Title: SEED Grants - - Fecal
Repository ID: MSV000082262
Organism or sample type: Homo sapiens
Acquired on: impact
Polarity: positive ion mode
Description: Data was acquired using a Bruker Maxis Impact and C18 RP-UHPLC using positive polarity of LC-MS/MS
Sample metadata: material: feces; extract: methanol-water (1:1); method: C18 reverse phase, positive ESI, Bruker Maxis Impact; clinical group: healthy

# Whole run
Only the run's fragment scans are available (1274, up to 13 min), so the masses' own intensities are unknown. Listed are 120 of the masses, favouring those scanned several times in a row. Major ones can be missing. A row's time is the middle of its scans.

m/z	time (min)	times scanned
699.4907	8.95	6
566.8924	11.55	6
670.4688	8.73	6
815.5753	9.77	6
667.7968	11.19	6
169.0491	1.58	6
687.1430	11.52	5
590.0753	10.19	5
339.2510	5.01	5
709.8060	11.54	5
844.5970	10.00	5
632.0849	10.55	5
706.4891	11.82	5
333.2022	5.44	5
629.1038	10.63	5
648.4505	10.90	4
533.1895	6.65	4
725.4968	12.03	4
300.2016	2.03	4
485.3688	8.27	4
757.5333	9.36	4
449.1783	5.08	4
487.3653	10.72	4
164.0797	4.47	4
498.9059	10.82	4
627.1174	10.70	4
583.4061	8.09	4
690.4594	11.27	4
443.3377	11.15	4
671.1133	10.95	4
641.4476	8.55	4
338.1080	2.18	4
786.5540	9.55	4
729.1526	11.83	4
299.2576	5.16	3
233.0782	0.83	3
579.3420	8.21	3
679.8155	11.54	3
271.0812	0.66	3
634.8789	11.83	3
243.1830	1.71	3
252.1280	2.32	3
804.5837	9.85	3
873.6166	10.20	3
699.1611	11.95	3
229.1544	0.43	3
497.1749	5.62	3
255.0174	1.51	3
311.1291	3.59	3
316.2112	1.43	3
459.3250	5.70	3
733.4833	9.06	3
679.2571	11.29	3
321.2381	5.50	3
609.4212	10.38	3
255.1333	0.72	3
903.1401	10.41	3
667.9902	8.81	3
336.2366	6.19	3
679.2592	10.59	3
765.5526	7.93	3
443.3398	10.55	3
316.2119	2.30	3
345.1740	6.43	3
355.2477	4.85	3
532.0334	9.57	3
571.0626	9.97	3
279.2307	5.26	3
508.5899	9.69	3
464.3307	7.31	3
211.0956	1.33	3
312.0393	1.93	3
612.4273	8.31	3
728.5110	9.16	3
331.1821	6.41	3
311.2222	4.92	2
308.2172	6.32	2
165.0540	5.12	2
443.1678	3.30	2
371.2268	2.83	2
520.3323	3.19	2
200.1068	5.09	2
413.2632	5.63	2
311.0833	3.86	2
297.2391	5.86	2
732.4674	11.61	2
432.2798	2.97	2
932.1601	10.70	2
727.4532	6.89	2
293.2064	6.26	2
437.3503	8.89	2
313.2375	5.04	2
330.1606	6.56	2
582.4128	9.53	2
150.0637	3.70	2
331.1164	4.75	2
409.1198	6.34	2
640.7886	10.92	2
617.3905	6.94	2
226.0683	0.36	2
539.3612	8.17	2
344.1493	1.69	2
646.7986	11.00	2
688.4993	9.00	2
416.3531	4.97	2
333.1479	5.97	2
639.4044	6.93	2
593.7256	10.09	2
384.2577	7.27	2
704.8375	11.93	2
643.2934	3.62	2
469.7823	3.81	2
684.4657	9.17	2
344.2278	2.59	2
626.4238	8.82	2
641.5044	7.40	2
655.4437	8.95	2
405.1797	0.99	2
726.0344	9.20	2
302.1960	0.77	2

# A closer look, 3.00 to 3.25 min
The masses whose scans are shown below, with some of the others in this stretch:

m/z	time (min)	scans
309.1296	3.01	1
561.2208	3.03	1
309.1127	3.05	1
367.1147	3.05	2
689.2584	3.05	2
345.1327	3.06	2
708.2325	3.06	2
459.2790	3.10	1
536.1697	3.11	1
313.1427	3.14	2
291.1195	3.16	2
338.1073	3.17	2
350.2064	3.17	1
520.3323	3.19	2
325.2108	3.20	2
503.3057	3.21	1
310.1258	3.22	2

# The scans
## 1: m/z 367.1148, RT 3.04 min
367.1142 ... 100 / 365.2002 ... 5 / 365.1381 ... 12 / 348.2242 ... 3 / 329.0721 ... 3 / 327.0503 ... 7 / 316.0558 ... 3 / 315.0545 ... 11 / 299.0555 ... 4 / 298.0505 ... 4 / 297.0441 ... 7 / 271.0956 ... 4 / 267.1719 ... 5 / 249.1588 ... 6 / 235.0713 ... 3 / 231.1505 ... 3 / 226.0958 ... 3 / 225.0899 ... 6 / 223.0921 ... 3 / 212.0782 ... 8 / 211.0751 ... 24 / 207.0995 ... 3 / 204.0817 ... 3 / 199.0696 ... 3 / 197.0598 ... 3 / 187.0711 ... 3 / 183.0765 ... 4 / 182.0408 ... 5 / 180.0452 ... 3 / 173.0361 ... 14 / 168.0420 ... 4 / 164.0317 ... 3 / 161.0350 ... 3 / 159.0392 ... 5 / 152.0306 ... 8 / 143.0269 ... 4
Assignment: Composition C19H20NaO6+; not identified further. Another ion of the same compound would help confirm this.

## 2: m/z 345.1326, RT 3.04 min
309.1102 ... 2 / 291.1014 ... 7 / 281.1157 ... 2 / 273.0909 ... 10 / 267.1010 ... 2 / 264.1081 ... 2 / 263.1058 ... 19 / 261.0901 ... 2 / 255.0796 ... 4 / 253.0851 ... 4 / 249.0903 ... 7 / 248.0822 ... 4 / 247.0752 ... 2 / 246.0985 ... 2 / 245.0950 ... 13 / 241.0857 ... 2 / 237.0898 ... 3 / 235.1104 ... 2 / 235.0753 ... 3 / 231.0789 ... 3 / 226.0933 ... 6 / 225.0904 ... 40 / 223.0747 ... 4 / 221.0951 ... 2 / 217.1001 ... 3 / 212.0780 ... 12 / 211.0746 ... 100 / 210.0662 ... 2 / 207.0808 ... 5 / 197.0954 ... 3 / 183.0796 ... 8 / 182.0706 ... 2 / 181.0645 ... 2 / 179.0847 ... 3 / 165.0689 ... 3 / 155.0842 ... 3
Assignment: Ion C19H21O6+, likely [M+H]+ of C19H20O6; structure open. (p = 0.96).
Peak assignments:
m/z 291.1014 C19H15O3+ (loss of 3 H2O)
m/z 273.0909 C19H13O2+
m/z 263.1058 C18H15O2+
m/z 253.0851 C16H13O3+ (loss of C3H8O3)
m/z 249.0903 C17H13O2+
m/z 245.0950 C18H13O+
m/z 225.0904 C15H13O2+ (loss of C4H8O4)
m/z 223.0747 C15H11O2+ (loss of C4H10O4)
m/z 211.0746 C14H11O2+ (loss of C5H10O4)
m/z 207.0808 C15H11O+ (loss of C4H10O5)
m/z 183.0796 C13H11O+ (loss of C6H10O5)
Chance of each structure for C19H20O6 [M+H]+:
carpinontriol B, O=C1CCc2ccc(O)c(c2)-c2cc(ccc2O)CC(O)C(O)C1O (13%)
Carpinontriol A, O=C1CC(O)C(O)Cc2ccc(O)c(c2)-c2cc(ccc2O)CC1O (11%)
O=C1CC(O)Cc2ccc(O)c(c2)-c2cc(ccc2O)CC(O)C1O (4%)
not listed (72%)

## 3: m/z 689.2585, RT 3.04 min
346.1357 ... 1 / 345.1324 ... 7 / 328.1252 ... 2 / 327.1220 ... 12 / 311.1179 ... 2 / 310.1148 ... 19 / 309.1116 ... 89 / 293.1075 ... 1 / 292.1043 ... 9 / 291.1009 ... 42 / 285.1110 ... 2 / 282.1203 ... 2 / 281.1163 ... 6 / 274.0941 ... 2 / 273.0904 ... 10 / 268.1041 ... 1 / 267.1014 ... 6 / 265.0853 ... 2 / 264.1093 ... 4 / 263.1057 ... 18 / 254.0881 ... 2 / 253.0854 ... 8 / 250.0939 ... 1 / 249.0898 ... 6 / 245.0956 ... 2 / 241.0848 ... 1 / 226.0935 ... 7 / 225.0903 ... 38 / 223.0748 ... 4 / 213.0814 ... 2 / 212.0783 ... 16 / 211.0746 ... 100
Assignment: Elutes with scan 2, and the two masses fit one molecule, C19H20O6, as [M+H]+ there and [2M+H]+ here. So this ion is probably C38H41O12+.
Peak assignments:
m/z 345.1324 C19H21O6+
m/z 327.1220 C19H19O5+
m/z 309.1116 C19H17O4+
m/z 291.1009 C19H15O3+
m/z 281.1163 C18H17O3+
m/z 273.0904 C19H13O2+
m/z 267.1014 C17H15O3+
m/z 263.1057 C18H15O2+
m/z 253.0854 C16H13O3+
m/z 249.0898 C17H13O2+
m/z 225.0903 C15H13O2+
m/z 211.0746 C14H11O2+
Chance of each structure for C19H20O6 [2M+H]+:
carpinontriol B, O=C1CCc2ccc(O)c(c2)-c2cc(ccc2O)CC(O)C(O)C1O (27%)
Carpinontriol A, O=C1CC(O)C(O)Cc2ccc(O)c(c2)-c2cc(ccc2O)CC1O (15%)
O=C1CC(O)Cc2ccc(O)c(c2)-c2cc(ccc2O)CC(O)C1O (4%)
not listed (54%)

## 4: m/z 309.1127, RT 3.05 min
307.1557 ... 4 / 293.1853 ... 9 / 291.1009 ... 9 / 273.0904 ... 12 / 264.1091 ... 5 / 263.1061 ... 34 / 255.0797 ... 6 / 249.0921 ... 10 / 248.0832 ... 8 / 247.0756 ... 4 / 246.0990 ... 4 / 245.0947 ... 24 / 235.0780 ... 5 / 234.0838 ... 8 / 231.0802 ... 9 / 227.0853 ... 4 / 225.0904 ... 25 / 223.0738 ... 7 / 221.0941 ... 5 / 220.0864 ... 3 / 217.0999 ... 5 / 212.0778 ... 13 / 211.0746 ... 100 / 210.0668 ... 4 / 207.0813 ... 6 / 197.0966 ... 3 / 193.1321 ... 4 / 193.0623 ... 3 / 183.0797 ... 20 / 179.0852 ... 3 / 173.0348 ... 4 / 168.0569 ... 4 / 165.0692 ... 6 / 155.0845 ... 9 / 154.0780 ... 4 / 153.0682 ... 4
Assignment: Comes out with scan 2, and the two masses fit one molecule, C19H20O6, as [M+H]+ there and [M+H-2H2O]+ here. That would make the ion C19H17O4+.
Peak assignments:
m/z 291.1009 C19H15O3+ (loss of H2O)
m/z 273.0904 C19H13O2+ (loss of 2 H2O)
m/z 263.1061 C18H15O2+ (loss of CH2O2)
m/z 255.0797 C19H11O+ (loss of 3 H2O)
m/z 249.0921 C17H13O2+ (loss of C2H4O2)
m/z 245.0947 C18H13O+ (loss of CH2O2 + H2O)
m/z 231.0802 C17H11O+ (loss of C2H6O3)
m/z 225.0904 C15H13O2+ (loss of C4H4O2)
m/z 223.0738 C15H11O2+ (loss of C4H6O2)
m/z 221.0941 C16H13O+ (loss of C3H4O3)
m/z 217.0999 C17H13+ (loss of C2H4O4)
m/z 211.0746 C14H11O2+ (loss of C5H6O2)
m/z 207.0813 C15H11O+ (loss of C4H6O3)
m/z 183.0797 C13H11O+ (loss of C6H6O3)
m/z 165.0692 C13H9+ (loss of C6H8O4)
m/z 155.0845 C12H11+ (loss of C7H6O4)
m/z 153.0682 C12H9+ (loss of C7H8O4)
Chance of each structure for C19H16O4 [M+H]+:
O=C1C=CC(=O)Cc2ccc(O)c(c2)-c2cc(ccc2O)CC1 (in silico) (9%)
O=C1C=Cc2ccc(O)c(c2)-c2cc(ccc2O)CCC(=O)C1 (in silico) (4%)
not listed (87%)

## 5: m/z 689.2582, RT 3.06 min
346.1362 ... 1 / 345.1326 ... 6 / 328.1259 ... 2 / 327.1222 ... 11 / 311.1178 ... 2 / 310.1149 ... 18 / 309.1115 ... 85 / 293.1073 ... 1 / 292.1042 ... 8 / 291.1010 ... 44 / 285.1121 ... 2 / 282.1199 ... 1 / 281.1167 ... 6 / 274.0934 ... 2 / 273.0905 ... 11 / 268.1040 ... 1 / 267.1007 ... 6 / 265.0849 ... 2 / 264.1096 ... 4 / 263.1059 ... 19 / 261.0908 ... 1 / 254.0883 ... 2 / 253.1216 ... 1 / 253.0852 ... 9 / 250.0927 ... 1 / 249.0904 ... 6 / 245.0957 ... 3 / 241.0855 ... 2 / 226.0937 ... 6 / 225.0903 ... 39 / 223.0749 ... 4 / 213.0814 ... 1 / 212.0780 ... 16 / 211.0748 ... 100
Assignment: Elutes with scan 2, and together they fit one molecule, C19H20O6, as [M+H]+ there and [2M+H]+ here. The ion is then C38H41O12+.
Peak assignments:
m/z 345.1326 C19H21O6+
m/z 327.1222 C19H19O5+
m/z 309.1115 C19H17O4+
m/z 291.1010 C19H15O3+
m/z 281.1167 C18H17O3+
m/z 273.0905 C19H13O2+
m/z 267.1007 C17H15O3+
m/z 263.1059 C18H15O2+
m/z 253.0852 C16H13O3+
m/z 249.0904 C17H13O2+
m/z 225.0903 C15H13O2+
m/z 223.0749 C15H11O2+
m/z 211.0748 C14H11O2+
Chance of each structure for C19H20O6 [2M+H]+:
carpinontriol B, O=C1CCc2ccc(O)c(c2)-c2cc(ccc2O)CC(O)C(O)C1O (27%)
Carpinontriol A, O=C1CC(O)C(O)Cc2ccc(O)c(c2)-c2cc(ccc2O)CC1O (15%)
O=C1CC(O)Cc2ccc(O)c(c2)-c2cc(ccc2O)CC(O)C1O (4%)
not listed (54%)

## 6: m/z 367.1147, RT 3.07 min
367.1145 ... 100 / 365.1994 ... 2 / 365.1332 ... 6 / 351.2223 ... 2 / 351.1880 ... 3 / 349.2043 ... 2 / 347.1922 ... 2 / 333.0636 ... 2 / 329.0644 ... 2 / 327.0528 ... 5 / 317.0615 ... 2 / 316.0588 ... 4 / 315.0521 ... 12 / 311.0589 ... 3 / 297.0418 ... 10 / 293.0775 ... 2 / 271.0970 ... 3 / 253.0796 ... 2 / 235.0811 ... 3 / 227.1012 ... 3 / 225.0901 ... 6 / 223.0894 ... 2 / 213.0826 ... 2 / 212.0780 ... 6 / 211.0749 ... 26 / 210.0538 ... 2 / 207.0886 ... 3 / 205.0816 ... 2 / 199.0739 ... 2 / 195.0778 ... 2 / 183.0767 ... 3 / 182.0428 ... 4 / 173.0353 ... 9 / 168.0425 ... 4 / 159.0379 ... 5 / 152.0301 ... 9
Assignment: Elutes with scan 2, and together they fit one molecule, C19H20O6, as [M+H]+ there and [M+Na]+ here. The ion is then C19H20NaO6+.

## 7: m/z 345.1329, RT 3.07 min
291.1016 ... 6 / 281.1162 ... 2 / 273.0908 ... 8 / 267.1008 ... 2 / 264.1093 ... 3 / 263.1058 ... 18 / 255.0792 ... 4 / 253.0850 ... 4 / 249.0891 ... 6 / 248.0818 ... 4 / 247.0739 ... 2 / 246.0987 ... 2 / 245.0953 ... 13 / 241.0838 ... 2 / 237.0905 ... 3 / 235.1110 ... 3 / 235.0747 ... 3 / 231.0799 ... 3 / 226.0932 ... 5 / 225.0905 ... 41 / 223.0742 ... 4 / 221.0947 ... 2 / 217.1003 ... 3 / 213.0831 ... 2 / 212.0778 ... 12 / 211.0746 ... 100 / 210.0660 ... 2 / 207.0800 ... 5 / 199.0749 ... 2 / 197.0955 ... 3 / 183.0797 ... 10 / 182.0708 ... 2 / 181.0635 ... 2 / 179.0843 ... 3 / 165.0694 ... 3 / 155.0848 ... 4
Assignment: Ion C19H21O6+, likely [M+H]+ of C19H20O6; structure open. (p = 0.95).
Peak assignments:
m/z 291.1016 C19H15O3+ (loss of 3 H2O)
m/z 273.0908 C19H13O2+
m/z 263.1058 C18H15O2+
m/z 255.0792 C19H11O+
m/z 249.0891 C17H13O2+
m/z 245.0953 C18H13O+
m/z 225.0905 C15H13O2+ (loss of C4H8O4)
m/z 223.0742 C15H11O2+ (loss of C4H10O4)
m/z 211.0746 C14H11O2+ (loss of C5H10O4)
m/z 207.0800 C15H11O+ (loss of C4H10O5)
m/z 183.0797 C13H11O+ (loss of C6H10O5)
m/z 155.0848 C12H11+ (loss of C7H10O6)
Chance of each structure for C19H20O6 [M+H]+:
carpinontriol B, O=C1CCc2ccc(O)c(c2)-c2cc(ccc2O)CC(O)C(O)C1O (13%)
Carpinontriol A, O=C1CC(O)C(O)Cc2ccc(O)c(c2)-c2cc(ccc2O)CC1O (11%)
O=C1CC(O)Cc2ccc(O)c(c2)-c2cc(ccc2O)CC(O)C1O (4%)
not listed (72%)

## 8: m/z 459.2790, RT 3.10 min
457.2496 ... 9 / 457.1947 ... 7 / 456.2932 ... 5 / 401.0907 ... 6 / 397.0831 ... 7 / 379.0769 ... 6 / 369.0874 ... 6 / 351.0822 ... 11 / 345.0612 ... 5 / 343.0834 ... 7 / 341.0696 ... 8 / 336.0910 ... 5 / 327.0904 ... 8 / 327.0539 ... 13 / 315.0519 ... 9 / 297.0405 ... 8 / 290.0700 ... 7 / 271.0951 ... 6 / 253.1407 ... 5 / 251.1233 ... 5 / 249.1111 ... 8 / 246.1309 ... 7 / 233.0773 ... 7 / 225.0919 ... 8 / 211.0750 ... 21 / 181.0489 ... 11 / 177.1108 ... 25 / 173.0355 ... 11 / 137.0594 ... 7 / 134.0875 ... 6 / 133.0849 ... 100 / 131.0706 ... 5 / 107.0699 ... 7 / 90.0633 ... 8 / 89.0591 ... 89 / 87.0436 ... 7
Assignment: Likely decaethylene glycol, OCCOCCOCCOCCOCCOCCOCCOCCOCCOCCO (C20H42O11, [M+H]+). (p = 0.82). Likely class: Organooxygen compounds.
Peak assignments:
m/z 249.1111 C14H17O4+
m/z 233.0773 C13H13O4+
m/z 225.0919 C15H13O2+
m/z 211.0750 C14H11O2+
m/z 181.0489 C9H9O4+
m/z 177.1108 C8H17O4+ (*CCOCCOCCOCCO)
m/z 137.0594 C8H9O2+
m/z 133.0849 C6H13O3+ (*CCOCCOCCO)
m/z 131.0706 C6H11O3+
m/z 107.0699 C4H11O3+ (*OCCOCCO)
m/z 89.0591 C4H9O2+ (*CCOCCO)
m/z 87.0436 C4H7O2+
Chance of each structure for C20H42O11 [M+H]+:
decaethylene glycol, OCCOCCOCCOCCOCCOCCOCCOCCOCCOCCO (82%)
not listed (18%)

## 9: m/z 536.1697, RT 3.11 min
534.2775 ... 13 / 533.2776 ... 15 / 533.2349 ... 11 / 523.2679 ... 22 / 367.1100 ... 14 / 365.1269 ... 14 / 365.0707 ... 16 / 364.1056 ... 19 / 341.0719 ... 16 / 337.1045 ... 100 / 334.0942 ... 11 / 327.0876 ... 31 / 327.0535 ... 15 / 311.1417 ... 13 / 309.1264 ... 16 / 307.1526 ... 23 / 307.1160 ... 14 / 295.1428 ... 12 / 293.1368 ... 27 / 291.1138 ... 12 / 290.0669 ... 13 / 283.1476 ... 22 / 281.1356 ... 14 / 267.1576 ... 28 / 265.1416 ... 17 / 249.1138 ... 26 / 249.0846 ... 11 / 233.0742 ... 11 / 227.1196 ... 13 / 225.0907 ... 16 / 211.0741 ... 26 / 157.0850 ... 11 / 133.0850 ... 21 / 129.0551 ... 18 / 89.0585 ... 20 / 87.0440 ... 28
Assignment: Fragments with one fitting formula: 89.0585 C4H9O2+, 87.0440 C4H7O2+.

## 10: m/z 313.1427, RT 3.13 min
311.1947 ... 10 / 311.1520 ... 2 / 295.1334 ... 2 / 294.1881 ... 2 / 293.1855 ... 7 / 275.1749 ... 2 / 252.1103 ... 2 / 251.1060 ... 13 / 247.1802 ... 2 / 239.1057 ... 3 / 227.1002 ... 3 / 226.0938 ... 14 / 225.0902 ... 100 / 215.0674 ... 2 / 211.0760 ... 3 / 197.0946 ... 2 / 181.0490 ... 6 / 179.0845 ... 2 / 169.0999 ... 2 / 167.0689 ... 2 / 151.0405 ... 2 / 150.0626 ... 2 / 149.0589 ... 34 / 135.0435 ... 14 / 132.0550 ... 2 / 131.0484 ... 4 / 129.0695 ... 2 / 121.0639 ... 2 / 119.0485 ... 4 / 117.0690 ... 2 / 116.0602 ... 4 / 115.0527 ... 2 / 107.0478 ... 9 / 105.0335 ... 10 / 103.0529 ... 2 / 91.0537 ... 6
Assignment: Composition C19H21O4+; not identified further. (p = 0.99).
Peak assignments:
m/z 251.1060 C17H15O2+ (loss of C2H6O2)
m/z 225.0902 C15H13O2+ (loss of C4H8O2)
m/z 181.0490 C9H9O4+ (loss of C10H12)
m/z 149.0589 C9H9O2+ (loss of C10H12O2)
m/z 135.0435 C8H7O2+ (loss of C11H14O2)
m/z 107.0478 C7H7O+
m/z 105.0335 C7H5O+
m/z 91.0537 C7H7+
Chance of each structure for C19H20O4 [M+H]+:
O=C1CCc2ccc(cc2)Oc2cc(ccc2O)CCC(O)C1 (11%)
not listed (89%)

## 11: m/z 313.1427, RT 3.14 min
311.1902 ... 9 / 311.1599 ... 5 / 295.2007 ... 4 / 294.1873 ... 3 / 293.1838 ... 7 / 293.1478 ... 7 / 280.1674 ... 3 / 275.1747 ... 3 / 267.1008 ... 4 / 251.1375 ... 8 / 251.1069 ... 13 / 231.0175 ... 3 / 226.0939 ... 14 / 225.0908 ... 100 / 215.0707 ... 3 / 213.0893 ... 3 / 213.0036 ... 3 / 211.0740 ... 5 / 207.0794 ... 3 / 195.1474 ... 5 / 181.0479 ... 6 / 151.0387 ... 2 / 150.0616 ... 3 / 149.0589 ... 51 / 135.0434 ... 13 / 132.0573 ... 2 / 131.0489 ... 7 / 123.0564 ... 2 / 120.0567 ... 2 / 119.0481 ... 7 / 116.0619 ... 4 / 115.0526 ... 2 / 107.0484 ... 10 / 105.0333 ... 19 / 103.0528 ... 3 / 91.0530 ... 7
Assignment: Composition C19H21O4+; not identified further. (p = 0.99).
Peak assignments:
m/z 251.1069 C17H15O2+ (loss of C2H6O2)
m/z 225.0908 C15H13O2+ (loss of C4H8O2)
m/z 211.0740 C14H11O2+ (loss of C5H10O2)
m/z 181.0479 C9H9O4+ (loss of C10H12)
m/z 149.0589 C9H9O2+ (loss of C10H12O2)
m/z 135.0434 C8H7O2+ (loss of C11H14O2)
m/z 131.0489 C9H7O+ (loss of C10H14O3)
m/z 119.0481 C8H7O+ (loss of C11H14O3)
m/z 107.0484 C7H7O+
m/z 105.0333 C7H5O+
m/z 91.0530 C7H7+
Chance of each structure for C19H20O4 [M+H]+:
O=C1CCc2ccc(cc2)Oc2cc(ccc2O)CCC(O)C1 (11%)
not listed (89%)

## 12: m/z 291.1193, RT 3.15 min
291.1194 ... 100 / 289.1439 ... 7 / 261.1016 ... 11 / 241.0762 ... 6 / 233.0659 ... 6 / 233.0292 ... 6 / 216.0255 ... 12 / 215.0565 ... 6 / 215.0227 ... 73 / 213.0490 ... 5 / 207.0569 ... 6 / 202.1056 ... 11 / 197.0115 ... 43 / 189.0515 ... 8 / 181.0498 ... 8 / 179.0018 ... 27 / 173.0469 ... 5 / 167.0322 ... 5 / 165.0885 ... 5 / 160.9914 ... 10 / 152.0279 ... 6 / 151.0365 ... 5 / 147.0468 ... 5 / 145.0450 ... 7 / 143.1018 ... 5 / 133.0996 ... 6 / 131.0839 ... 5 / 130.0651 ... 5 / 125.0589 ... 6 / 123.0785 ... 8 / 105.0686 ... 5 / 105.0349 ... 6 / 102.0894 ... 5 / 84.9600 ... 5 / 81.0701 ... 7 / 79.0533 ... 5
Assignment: Tentative composition C14H20NaO5+. This scan alone may not settle the call. Some main peaks are unassigned, so the spectrum may be mixed.

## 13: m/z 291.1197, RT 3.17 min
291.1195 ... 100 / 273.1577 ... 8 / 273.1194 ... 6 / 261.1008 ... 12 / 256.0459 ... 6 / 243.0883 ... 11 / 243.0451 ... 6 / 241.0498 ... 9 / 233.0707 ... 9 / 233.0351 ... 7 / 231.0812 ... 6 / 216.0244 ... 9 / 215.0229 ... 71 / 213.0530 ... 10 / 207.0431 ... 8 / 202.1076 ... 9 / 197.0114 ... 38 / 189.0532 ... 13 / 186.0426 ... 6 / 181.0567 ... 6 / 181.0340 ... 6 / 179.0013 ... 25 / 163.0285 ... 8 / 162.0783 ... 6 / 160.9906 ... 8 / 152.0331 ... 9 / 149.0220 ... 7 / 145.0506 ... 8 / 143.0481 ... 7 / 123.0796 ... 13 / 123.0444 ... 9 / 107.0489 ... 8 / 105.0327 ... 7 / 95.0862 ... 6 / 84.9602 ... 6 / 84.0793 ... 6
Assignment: Tentative composition C14H20NaO5+. This scan alone may not settle the call. Some main peaks are unassigned, so the spectrum may be mixed.

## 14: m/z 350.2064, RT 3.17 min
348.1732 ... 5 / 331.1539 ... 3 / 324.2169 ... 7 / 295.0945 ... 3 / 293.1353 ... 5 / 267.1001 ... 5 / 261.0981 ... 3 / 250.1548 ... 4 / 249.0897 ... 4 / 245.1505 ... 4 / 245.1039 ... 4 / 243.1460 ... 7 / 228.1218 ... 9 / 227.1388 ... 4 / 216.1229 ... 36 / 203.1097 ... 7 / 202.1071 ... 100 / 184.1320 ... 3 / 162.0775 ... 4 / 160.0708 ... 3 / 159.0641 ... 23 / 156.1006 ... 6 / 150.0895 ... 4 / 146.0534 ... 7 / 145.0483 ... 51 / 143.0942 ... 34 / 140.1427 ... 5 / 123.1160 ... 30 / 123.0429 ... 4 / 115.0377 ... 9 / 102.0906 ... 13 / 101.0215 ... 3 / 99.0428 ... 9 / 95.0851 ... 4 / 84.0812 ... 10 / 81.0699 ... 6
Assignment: Tentative composition C18H28N3O4+. The call may need more than this one scan. (p = 0.56).
Peak assignments:
m/z 228.1218 C11H18NO4+ (loss of C7H10N2)
m/z 227.1388 C11H19N2O3+ (loss of C7H9NO)
m/z 216.1229 C10H18NO4+ (loss of C8H10N2)
m/z 202.1071 C9H16NO4+ (loss of C9H12N2)
m/z 159.0641 C7H11O4+ (loss of C11H17N3)
m/z 156.1006 C8H14NO2+ (loss of C10H14N2O2)
m/z 145.0483 C6H9O4+
m/z 140.1427 C9H18N+
m/z 123.1160 C9H15+
m/z 115.0377 C5H7O3+
m/z 102.0906 C5H12NO+
m/z 99.0428 C5H7O2+
m/z 84.0812 C5H10N+
m/z 81.0699 C6H9+

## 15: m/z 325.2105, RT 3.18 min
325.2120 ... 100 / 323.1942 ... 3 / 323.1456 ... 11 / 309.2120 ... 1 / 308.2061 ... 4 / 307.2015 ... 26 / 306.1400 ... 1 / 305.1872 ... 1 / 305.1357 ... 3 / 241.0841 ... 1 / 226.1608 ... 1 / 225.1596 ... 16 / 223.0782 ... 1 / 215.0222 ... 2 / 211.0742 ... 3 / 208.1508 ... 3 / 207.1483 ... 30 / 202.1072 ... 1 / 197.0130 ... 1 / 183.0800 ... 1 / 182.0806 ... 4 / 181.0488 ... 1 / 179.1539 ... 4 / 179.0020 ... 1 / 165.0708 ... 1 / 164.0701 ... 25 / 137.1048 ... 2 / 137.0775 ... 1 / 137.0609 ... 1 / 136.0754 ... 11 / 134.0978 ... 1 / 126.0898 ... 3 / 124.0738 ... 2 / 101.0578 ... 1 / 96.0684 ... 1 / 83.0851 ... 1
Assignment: Neutral losses: C6H10O4 to 179.1539. Ranked ion formulas (unconfirmed): C17H29N2O4+, score 0.84; C15H30N2NaO4+, score 0.11. The first would be C17H28N2O4 as [M+H]+. Under C17H29N2O4+: peaks explained: 307.2015 C17H27N2O3+, 225.1596 C12H21N2O2+, 207.1483 C12H19N2O+, 202.1072 C9H16NO4+, 182.0806 C9H12NO3+, 179.1539 C11H19N2+, 164.0701 C9H10NO2+, 136.0754 C8H10NO+, 126.0898 C7H12NO+, 124.0738 C7H10NO+, 83.0851 C6H11+.

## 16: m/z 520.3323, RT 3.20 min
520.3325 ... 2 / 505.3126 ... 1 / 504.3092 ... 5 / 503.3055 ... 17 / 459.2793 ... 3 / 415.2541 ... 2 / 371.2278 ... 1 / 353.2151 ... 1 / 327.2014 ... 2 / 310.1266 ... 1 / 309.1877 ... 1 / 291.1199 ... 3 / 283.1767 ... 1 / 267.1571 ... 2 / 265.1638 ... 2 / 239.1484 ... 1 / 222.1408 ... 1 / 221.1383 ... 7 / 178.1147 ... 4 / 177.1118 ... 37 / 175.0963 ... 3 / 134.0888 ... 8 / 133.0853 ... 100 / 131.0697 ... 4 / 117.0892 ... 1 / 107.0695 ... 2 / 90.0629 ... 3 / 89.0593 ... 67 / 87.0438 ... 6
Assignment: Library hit: undecaethylene glycol; C22H46O12; [M+NH4]+; OCCOCCOCCOCCOCCOCCOCCOCCOCCOCCOCCO. (Organic oxygen compounds > Organooxygen compounds).
Peak assignments:
m/z 520.3325 precursor
m/z 503.3055 C22H47O12+ (loss of NH3)
m/z 221.1383 C10H21O5+ (*CCOCCOCCOCCOCCO)
m/z 177.1118 C8H17O4+ (*CCOCCOCCOCCO)
m/z 175.0963 C8H15O4+
m/z 133.0853 C6H13O3+ (*CCOCCOCCO)
m/z 131.0697 C6H11O3+
m/z 89.0593 C4H9O2+ (*CCOCCO)
m/z 87.0438 C4H7O2+

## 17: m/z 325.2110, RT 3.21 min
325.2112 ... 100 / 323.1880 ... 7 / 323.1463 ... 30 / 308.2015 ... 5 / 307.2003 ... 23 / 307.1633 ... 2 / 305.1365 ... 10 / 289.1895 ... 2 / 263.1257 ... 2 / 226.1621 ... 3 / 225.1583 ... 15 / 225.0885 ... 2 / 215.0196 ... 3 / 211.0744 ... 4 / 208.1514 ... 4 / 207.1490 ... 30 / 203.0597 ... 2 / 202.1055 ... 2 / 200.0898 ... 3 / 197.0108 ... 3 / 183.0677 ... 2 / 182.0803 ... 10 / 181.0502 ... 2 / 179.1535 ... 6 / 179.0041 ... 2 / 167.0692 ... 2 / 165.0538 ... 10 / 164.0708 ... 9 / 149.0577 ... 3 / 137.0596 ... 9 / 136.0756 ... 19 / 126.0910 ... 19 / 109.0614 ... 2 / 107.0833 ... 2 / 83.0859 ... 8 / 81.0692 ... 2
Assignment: Tentative composition C17H29N2O4+. This scan alone may not settle the call. (p = 0.58).
Peak assignments:
m/z 325.2112 precursor
m/z 307.2003 C17H27N2O3+ (loss of H2O)
m/z 289.1895 C17H25N2O2+ (loss of 2 H2O)
m/z 225.1583 C12H21N2O2+ (loss of C5H8O2)
m/z 225.0885 C10H13N2O4+ (loss of C7H16)
m/z 207.1490 C12H19N2O+ (loss of C5H10O3)
m/z 202.1055 C9H16NO4+ (loss of C8H13N)
m/z 200.0898 C9H14NO4+ (loss of C8H15N)
m/z 182.0803 C9H12NO3+ (loss of C8H17NO)
m/z 181.0502 C9H9O4+ (loss of C8H20N2)
m/z 179.1535 C11H19N2+ (loss of C6H10O4)
m/z 167.0692 C9H11O3+ (loss of C8H18N2O)
m/z 165.0538 C9H9O3+ (loss of C8H20N2O)
m/z 164.0708 C9H10NO2+ (loss of C8H19NO2)
m/z 149.0577 C9H9O2+ (loss of C8H20N2O2)
m/z 137.0596 C8H9O2+ (loss of C9H20N2O2)
m/z 136.0756 C8H10NO+ (loss of C9H19NO3)
m/z 126.0910 C7H12NO+ (loss of C10H17NO3)
m/z 109.0614 C2H9N2O3+
m/z 107.0833 C8H11+
m/z 83.0859 C6H11+
m/z 81.0692 C6H9+

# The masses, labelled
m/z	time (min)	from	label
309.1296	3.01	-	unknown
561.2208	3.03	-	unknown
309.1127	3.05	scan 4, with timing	probably [M+H-2H2O]+ of the molecule that gives 345.1327 (C19H20O6)
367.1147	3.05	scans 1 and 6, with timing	probably [M+Na]+ of the molecule that gives 345.1327 (C19H20O6)
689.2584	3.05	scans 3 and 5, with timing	probably [2M+H]+ of the molecule that gives 345.1327 (C19H20O6)
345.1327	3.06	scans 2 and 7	probably C19H20O6 [M+H]+
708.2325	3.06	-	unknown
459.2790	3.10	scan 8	likely decaethylene glycol, C20H42O11 [M+H]+, usually a lab contaminant
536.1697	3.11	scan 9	unknown
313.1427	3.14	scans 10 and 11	C19H21O4+
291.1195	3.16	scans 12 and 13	tentatively C14H20NaO5+ (the spectrum may be mixed)
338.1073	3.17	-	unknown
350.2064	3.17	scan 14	tentatively C18H28N3O4+
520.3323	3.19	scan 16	putatively undecaethylene glycol, C22H46O12 [M+NH4]+, usually a lab contaminant
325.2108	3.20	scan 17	tentatively C17H29N2O4+
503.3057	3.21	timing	probably [M+H]+ of the molecule that gives 520.3323 (putatively undecaethylene glycol), usually a lab contaminant
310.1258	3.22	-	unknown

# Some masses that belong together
- At 3.06 min, 4 masses probably come from one molecule, C19H20O6: 345.1327 [M+H]+, 367.1147 [M+Na]+, 309.1127 [M+H-2H2O]+ and 689.2584 [2M+H]+.
- At 3.19 min, 2 masses probably come from one molecule, putatively undecaethylene glycol (C22H46O12), usually a lab contaminant: 520.3323 [M+NH4]+ and 503.3057 [M+H]+.